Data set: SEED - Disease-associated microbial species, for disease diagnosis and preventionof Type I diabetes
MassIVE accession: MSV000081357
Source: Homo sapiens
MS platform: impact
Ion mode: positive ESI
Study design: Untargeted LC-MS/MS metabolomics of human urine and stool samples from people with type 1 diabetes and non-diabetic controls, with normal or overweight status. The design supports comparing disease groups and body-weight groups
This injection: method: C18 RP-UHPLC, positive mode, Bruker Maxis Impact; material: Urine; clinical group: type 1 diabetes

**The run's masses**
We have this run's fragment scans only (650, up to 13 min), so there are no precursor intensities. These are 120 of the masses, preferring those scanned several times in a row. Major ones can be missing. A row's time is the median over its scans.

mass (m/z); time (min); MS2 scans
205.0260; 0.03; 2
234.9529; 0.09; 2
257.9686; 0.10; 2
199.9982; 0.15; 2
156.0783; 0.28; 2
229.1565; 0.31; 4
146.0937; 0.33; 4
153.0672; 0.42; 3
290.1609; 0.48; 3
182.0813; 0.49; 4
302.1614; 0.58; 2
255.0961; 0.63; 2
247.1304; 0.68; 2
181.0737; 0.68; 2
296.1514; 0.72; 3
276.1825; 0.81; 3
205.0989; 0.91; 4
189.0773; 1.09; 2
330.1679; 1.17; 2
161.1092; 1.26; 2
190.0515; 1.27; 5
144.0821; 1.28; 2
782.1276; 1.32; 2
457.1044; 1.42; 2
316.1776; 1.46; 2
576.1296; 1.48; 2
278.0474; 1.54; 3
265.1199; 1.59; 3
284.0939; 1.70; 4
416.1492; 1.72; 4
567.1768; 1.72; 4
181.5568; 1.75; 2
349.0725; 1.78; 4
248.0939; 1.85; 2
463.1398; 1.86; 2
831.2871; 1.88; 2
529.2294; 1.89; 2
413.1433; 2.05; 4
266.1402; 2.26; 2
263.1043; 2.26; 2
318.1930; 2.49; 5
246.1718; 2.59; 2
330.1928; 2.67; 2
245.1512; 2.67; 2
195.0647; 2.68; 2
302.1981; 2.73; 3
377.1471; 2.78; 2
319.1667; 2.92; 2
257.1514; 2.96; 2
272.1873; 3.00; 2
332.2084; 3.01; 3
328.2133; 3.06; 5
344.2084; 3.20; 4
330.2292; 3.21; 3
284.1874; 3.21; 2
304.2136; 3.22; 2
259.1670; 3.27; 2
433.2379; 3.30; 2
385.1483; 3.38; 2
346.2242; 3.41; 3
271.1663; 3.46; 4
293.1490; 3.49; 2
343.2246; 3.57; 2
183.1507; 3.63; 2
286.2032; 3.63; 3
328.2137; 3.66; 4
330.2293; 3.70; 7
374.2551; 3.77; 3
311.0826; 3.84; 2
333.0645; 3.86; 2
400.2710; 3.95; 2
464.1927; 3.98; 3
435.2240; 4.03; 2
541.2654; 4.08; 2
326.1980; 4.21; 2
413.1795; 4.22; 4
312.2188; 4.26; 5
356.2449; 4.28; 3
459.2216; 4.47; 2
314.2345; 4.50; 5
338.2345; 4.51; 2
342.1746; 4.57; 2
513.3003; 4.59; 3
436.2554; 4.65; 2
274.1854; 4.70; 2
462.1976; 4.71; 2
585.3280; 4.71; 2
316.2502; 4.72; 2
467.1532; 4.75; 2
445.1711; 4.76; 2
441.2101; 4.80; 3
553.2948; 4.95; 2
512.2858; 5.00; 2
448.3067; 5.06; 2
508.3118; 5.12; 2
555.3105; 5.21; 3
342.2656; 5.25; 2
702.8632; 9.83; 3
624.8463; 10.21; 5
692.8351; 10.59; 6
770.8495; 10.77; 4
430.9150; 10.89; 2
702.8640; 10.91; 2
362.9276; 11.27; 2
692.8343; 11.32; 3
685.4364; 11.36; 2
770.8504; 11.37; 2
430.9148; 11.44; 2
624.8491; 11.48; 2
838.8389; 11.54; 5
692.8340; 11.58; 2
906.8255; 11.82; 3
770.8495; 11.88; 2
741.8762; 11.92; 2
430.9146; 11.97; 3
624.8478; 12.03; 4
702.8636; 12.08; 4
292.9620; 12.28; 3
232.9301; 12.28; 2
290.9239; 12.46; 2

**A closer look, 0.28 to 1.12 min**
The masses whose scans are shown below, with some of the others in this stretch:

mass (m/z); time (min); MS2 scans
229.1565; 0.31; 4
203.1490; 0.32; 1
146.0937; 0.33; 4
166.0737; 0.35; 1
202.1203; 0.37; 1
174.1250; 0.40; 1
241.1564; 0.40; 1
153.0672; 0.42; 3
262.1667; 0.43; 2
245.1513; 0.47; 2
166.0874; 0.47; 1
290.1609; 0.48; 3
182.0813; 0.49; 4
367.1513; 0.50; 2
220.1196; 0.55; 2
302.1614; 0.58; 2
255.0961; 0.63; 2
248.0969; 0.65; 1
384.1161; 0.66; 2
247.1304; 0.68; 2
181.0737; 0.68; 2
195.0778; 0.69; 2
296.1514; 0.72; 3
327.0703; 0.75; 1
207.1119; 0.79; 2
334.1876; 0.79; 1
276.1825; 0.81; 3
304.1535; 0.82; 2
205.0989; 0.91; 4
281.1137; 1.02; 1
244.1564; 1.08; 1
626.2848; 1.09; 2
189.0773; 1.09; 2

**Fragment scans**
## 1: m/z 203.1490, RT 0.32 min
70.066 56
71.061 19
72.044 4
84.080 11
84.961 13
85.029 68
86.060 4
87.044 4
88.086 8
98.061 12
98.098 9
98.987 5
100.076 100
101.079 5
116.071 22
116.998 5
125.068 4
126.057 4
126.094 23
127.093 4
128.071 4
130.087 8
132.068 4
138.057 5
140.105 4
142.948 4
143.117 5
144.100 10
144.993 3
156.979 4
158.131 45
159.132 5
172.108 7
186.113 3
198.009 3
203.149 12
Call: [M+H]+ of C8H18N4O2; best candidate, uncertain: Symmetric dimethylarginine, CN=C(NC)NCCCC(N)C(=O)O. Likely class: Carboxylic acids and derivatives. A better scan would help confirm this.
Ranked candidates for C8H18N4O2 [M+H]+:
Symmetric dimethylarginine, CN=C(NC)NCCCC(N)C(=O)O, p=0.68
none of these, p=0.32
Peaks:
70.066 = C4H8N+
71.061 = C3H7N2+
72.044 = C3H6NO+
84.080 = C5H10N+
85.029 = C4H5O2+
86.060 = C4H8NO+
88.086 = C3H10N3+
98.061 = C5H8NO+
98.098 = C6H12N+
100.076 = C5H10NO+
116.071 = C5H10NO2+ loss of C3H9N3
126.094 = C7H12NO+ loss of CH7N3O
130.087 = C6H12NO2+ loss of C2H7N3
143.117 = C7H15N2O+ loss of CH4N2O
158.131 = C7H16N3O+ loss of CH3NO
172.108 = C7H14N3O2+ loss of CH5N

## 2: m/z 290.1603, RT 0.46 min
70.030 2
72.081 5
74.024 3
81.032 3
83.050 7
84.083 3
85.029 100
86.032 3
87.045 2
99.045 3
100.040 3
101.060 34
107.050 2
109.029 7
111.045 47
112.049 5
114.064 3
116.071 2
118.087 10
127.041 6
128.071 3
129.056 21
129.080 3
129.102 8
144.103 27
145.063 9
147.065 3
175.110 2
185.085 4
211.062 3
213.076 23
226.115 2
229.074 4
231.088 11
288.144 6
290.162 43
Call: Fragments are those of a acylcarnitine. Mass fits CAR 6:1;O2, C13H23NO6, as [M+H]+.
Peaks:
72.081 = C4H10N+
83.050 = C5H7O+
85.029 = C4H5O2+
101.060 = C5H9O2+
109.029 = C6H5O2+
111.045 = C6H7O2+
118.087 = C5H12NO2+
127.041 = C6H7O3+
129.056 = C6H9O3+
144.103 = C7H14NO2+
213.076 = C10H13O5+
231.088 = C10H15O6+ loss of C3H9N
290.162 = C13H24NO6+ precursor

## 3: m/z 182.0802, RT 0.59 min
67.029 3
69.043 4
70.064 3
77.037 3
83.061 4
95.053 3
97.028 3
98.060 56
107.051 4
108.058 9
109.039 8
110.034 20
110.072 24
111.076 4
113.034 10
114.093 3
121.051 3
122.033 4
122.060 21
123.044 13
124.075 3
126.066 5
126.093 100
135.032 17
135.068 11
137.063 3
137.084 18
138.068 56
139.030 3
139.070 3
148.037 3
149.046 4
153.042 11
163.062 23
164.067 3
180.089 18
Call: Likely formula C9H11NO3 ([M+H]+, ion C9H12NO3+). A better scan would help confirm this.
Peaks:
98.060 = C5H8NO+ loss of C4H4O2
122.060 = C7H8NO+ loss of C2H4O2
123.044 = C7H7O2+ loss of C2H5NO
126.093 = C7H12NO+ loss of C2O2

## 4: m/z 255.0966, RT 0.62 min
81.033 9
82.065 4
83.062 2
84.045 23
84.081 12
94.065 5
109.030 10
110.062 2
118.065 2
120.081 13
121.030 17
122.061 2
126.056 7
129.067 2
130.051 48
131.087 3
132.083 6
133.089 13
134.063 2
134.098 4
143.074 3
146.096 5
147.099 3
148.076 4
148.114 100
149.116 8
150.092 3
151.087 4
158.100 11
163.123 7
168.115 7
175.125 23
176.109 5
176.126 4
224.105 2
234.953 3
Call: Ion formula C11H15N2O5+; adduct and structure open. Likely class: Carboxylic acids and derivatives. A better scan would help confirm this.
Peaks:
81.033 = C5H5O+
84.045 = C4H6NO+
84.081 = C5H10N+
94.065 = C6H8N+
109.030 = C6H5O2+
120.081 = C8H10N+
121.030 = C7H5O2+
126.056 = C6H8NO2+
130.051 = C5H8NO3+
132.083 = C9H10N+
134.098 = C9H12N+
146.096 = C10H12N+
148.076 = C9H10NO+
148.114 = C10H14N+

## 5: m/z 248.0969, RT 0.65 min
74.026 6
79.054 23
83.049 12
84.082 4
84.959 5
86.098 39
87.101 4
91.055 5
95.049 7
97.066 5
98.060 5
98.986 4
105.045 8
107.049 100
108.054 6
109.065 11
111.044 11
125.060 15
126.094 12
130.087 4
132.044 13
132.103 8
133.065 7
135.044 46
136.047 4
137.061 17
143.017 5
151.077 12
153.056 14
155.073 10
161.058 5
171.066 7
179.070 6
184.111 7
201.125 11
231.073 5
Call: Ion formula probably C10H18NO4S+.
Peaks:
79.054 = C6H7+
83.049 = C5H7O+
91.055 = C7H7+
95.049 = C6H7O+
97.066 = C6H9O+
107.049 = C7H7O+
109.065 = C7H9O+
111.044 = C6H7O2+
125.060 = C7H9O2+
133.065 = C9H9O+
135.044 = C8H7O2+
137.061 = C8H9O2+
143.017 = C6H7O2S+
151.077 = C9H11O2+
153.056 = C8H9O3+
155.073 = C8H11O3+ loss of C2H7NOS
171.066 = C8H11O4+ loss of C2H7NS
179.070 = C10H11O3+
231.073 = C10H15O4S+ loss of NH3

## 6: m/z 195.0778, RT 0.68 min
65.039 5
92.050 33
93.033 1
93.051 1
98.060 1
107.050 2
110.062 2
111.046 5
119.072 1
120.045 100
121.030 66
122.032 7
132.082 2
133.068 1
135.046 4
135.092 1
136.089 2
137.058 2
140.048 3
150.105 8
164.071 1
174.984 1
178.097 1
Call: Likely 4-Aminohippuric acid, Nc1ccc(C(=O)NCC(=O)O)cc1 (C9H10N2O3, [M+H]+). Likely class: Benzene and substituted derivatives.
Ranked candidates for C9H10N2O3 [M+H]+:
4-Aminohippuric acid, Nc1ccc(C(=O)NCC(=O)O)cc1, p=0.80
none of these, p=0.20
Peaks:
65.039 = C5H5+
92.050 = C6H6N+ (*c1ccc(N)cc1)
111.046 = C6H7O2+ loss of C3H4N2O
120.045 = C7H6NO+ (*C(=O)c1ccc(N)cc1)
121.030 = C7H5O2+ loss of C2H6N2O

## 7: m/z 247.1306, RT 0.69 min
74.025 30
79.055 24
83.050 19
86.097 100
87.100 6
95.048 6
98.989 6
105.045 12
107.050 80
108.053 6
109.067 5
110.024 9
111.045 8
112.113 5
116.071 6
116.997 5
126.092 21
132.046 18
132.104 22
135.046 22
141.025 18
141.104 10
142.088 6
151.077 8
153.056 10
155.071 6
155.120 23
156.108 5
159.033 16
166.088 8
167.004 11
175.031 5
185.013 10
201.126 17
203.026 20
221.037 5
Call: Likely formula C10H18N2O5 ([M+H]+, ion C10H19N2O5+).
Peaks:
74.025 = C2H4NO2+
79.055 = C6H7+
83.050 = C5H7O+
86.097 = C5H12N+
95.048 = C6H7O+
105.045 = C6H5N2+
107.050 = C7H7O+
109.067 = C7H9O+
110.024 = C5H4NO2+
111.045 = C6H7O2+
112.113 = C7H14N+
116.071 = C5H10NO2+
126.092 = C7H12NO+
132.046 = C8H6NO+
132.104 = C6H14NO2+
135.046 = C8H7O2+
141.104 = C7H13N2O+
142.088 = C7H12NO2+
151.077 = C9H11O2+
153.056 = C8H9O3+
155.071 = C8H11O3+ loss of C2H8N2O2
155.120 = C8H15N2O+ loss of C2H4O4
166.088 = C9H12NO2+
201.126 = C9H17N2O3+ loss of CH2O2

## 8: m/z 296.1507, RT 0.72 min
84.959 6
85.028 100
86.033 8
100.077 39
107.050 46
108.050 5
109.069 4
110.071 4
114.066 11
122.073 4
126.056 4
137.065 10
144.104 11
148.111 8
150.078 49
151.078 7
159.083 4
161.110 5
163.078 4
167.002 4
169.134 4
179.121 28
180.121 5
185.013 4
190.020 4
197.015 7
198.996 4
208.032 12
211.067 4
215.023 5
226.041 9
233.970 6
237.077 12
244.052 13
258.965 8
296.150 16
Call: Likely formula C15H21NO5 ([M+H]+, ion C15H22NO5+).
Peaks:
85.028 = C4H5O2+
100.077 = C5H10NO+
107.050 = C7H7O+
126.056 = C6H8NO2+
144.104 = C7H14NO2+
150.078 = C5H12NO4+
151.078 = C9H11O2+
237.077 = C12H13O5+ loss of C3H9N
296.150 = C15H22NO5+ precursor

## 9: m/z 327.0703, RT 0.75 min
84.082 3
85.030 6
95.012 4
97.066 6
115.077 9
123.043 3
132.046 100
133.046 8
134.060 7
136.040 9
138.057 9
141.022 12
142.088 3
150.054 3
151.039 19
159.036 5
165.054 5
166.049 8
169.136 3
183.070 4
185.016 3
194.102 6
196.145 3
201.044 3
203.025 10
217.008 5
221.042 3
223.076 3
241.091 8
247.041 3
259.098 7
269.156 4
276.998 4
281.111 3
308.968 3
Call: Ion formula probably C12H16NaO9+. Another ion of the same compound would help confirm this. Some main peaks are unassigned, so the spectrum may be mixed.

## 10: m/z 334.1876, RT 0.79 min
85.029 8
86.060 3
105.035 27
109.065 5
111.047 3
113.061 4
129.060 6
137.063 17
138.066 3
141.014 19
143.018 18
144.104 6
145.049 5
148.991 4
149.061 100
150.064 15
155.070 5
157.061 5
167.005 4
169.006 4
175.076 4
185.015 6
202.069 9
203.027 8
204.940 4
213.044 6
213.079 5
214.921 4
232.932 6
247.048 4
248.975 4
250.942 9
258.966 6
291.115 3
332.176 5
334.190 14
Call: Ion formula C15H28NO7+; adduct and structure open. A better scan would help confirm this.
Peaks:
85.029 = C4H5O2+
105.035 = C7H5O+
109.065 = C7H9O+
113.061 = C6H9O2+
144.104 = C7H14NO2+
145.049 = C6H9O4+
149.061 = C9H9O2+
155.070 = C8H11O3+
334.190 = C15H28NO7+ precursor

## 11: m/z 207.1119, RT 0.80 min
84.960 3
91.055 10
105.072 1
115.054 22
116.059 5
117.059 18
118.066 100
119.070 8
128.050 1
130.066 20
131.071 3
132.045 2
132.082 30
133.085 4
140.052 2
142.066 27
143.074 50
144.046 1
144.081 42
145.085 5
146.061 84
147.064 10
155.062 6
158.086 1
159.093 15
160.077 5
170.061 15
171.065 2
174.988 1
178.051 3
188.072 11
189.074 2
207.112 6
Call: Ion formula C9H16N2NaO2+; adduct and structure open. Another ion of the same compound would help confirm this. Some main peaks are unassigned, so the spectrum may be mixed.

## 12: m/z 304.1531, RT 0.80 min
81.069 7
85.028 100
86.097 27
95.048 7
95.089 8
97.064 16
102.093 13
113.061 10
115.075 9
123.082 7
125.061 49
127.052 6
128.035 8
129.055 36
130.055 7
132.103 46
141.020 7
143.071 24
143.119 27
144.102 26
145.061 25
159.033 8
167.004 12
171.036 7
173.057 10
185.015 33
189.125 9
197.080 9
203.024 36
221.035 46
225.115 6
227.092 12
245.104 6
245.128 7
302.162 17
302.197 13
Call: Likely formula C12H21N3O6 ([M+H]+, ion C12H22N3O6+).
Peaks:
81.069 = C6H9+
85.028 = C4H5O2+
86.097 = C5H12N+
102.093 = C5H12NO+
113.061 = C6H9O2+
115.075 = C6H11O2+
123.082 = C8H11O+
125.061 = C7H9O2+
127.052 = C5H7N2O2+
128.035 = C5H6NO3+
129.055 = C6H9O3+
132.103 = C6H14NO2+
141.020 = C6H5O4+
143.071 = C7H11O3+
143.119 = C7H15N2O+
144.102 = C7H14NO2+
145.061 = C5H9N2O3+
173.057 = C6H9N2O4+
189.125 = C8H17N2O3+
197.080 = C5H13N2O6+
227.092 = C11H15O5+ loss of CH7N3O
245.104 = C11H17O6+ loss of CH5N3

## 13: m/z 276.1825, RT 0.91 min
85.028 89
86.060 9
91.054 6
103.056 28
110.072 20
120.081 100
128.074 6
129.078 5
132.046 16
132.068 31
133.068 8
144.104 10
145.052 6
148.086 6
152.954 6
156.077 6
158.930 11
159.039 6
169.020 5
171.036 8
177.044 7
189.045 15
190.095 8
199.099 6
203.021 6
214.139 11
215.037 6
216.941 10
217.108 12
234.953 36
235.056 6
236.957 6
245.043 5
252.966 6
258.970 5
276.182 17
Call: Probably CAR 6:0;O, C13H25NO5, as [M+H]+.
Peaks:
85.028 = C4H5O2+
86.060 = C4H8NO+
91.054 = C7H7+
103.056 = C8H7+
120.081 = C8H10N+
132.046 = C8H6NO+
132.068 = C5H10NO3+
144.104 = C7H14NO2+
199.099 = C10H15O4+
217.108 = C10H17O5+ loss of C3H9N
276.182 = C13H26NO5+ precursor

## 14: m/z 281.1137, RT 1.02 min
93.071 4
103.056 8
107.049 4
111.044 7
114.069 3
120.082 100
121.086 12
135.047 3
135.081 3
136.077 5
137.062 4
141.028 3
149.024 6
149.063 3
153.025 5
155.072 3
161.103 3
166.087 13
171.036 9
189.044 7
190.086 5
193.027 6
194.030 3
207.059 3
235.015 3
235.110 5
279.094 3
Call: [M+H]+ of C13H16N2O5; best candidate, uncertain: beta-aspartyl-phenylalanine, NC(CC(=O)NC(Cc1ccccc1)C(=O)O)C(=O)O.
Ranked candidates for C13H16N2O5 [M+H]+:
beta-aspartyl-phenylalanine, NC(CC(=O)NC(Cc1ccccc1)C(=O)O)C(=O)O, p=0.50
Asp-Phe, NC(CC(=O)O)C(=O)NC(Cc1ccccc1)C(=O)O, p=0.06
none of these, p=0.44
Peaks:
103.056 = C8H7+
111.044 = C6H7O2+
120.082 = C8H10N+
136.077 = C8H10NO+
149.024 = C8H5O3+
166.087 = C9H12NO2+
190.086 = C11H12NO2+ loss of C2H5NO3
193.027 = C8H5N2O4+ loss of C5H12O
235.110 = C12H15N2O3+ loss of CH2O2

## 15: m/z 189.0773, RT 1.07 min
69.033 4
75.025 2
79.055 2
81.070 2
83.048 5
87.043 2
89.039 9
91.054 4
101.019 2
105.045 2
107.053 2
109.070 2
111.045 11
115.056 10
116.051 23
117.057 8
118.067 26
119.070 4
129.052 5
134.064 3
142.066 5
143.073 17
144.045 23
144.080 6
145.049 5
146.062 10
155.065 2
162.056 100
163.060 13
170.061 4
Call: Ion formula C11H10NO2+; adduct and structure open. What was isolated is the M+1 isotope of that ion.

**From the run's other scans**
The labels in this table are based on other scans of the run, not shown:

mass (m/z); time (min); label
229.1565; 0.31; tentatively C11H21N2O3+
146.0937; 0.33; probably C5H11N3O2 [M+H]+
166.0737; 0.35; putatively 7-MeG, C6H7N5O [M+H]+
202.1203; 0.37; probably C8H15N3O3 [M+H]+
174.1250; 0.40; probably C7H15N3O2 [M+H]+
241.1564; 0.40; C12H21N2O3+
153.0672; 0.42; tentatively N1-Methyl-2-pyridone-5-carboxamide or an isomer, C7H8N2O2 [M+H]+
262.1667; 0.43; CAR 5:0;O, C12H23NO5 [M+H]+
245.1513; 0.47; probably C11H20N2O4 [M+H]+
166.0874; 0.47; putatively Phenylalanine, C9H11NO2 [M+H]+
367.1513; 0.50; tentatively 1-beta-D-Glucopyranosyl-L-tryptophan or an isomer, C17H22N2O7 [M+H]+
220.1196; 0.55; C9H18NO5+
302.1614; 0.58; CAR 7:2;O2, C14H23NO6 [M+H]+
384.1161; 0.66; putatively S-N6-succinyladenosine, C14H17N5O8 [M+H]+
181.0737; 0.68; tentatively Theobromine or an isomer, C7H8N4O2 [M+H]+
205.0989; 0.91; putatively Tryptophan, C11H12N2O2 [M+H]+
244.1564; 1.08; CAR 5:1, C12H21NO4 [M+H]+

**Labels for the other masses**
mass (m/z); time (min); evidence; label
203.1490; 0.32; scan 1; tentatively Symmetric dimethylarginine, C8H18N4O2 [M+H]+
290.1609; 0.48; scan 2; CAR 6:1;O2, C13H23NO6 [M+H]+
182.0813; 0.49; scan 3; probably C9H11NO3 [M+H]+
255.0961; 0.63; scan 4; probably C11H15N2O5+
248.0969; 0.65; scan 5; tentatively C10H18NO4S+
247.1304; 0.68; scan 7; probably C10H18N2O5 [M+H]+
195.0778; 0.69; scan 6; likely 4-Aminohippuric acid, C9H10N2O3 [M+H]+
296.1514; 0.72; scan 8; probably C15H21NO5 [M+H]+
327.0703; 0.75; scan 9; tentatively C12H16NaO9+ (the spectrum may be mixed)
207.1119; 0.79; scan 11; probably C9H16N2NaO2+ (the spectrum may be mixed)
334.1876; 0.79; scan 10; probably C15H28NO7+
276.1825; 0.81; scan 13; likely CAR 6:0;O, C13H25NO5 [M+H]+
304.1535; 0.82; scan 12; probably C12H21N3O6 [M+H]+
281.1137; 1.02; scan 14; tentatively beta-aspartyl-phenylalanine, C13H16N2O5 [M+H]+
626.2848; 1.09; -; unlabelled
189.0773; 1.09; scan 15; perhaps an isotope peak of C11H10NO2+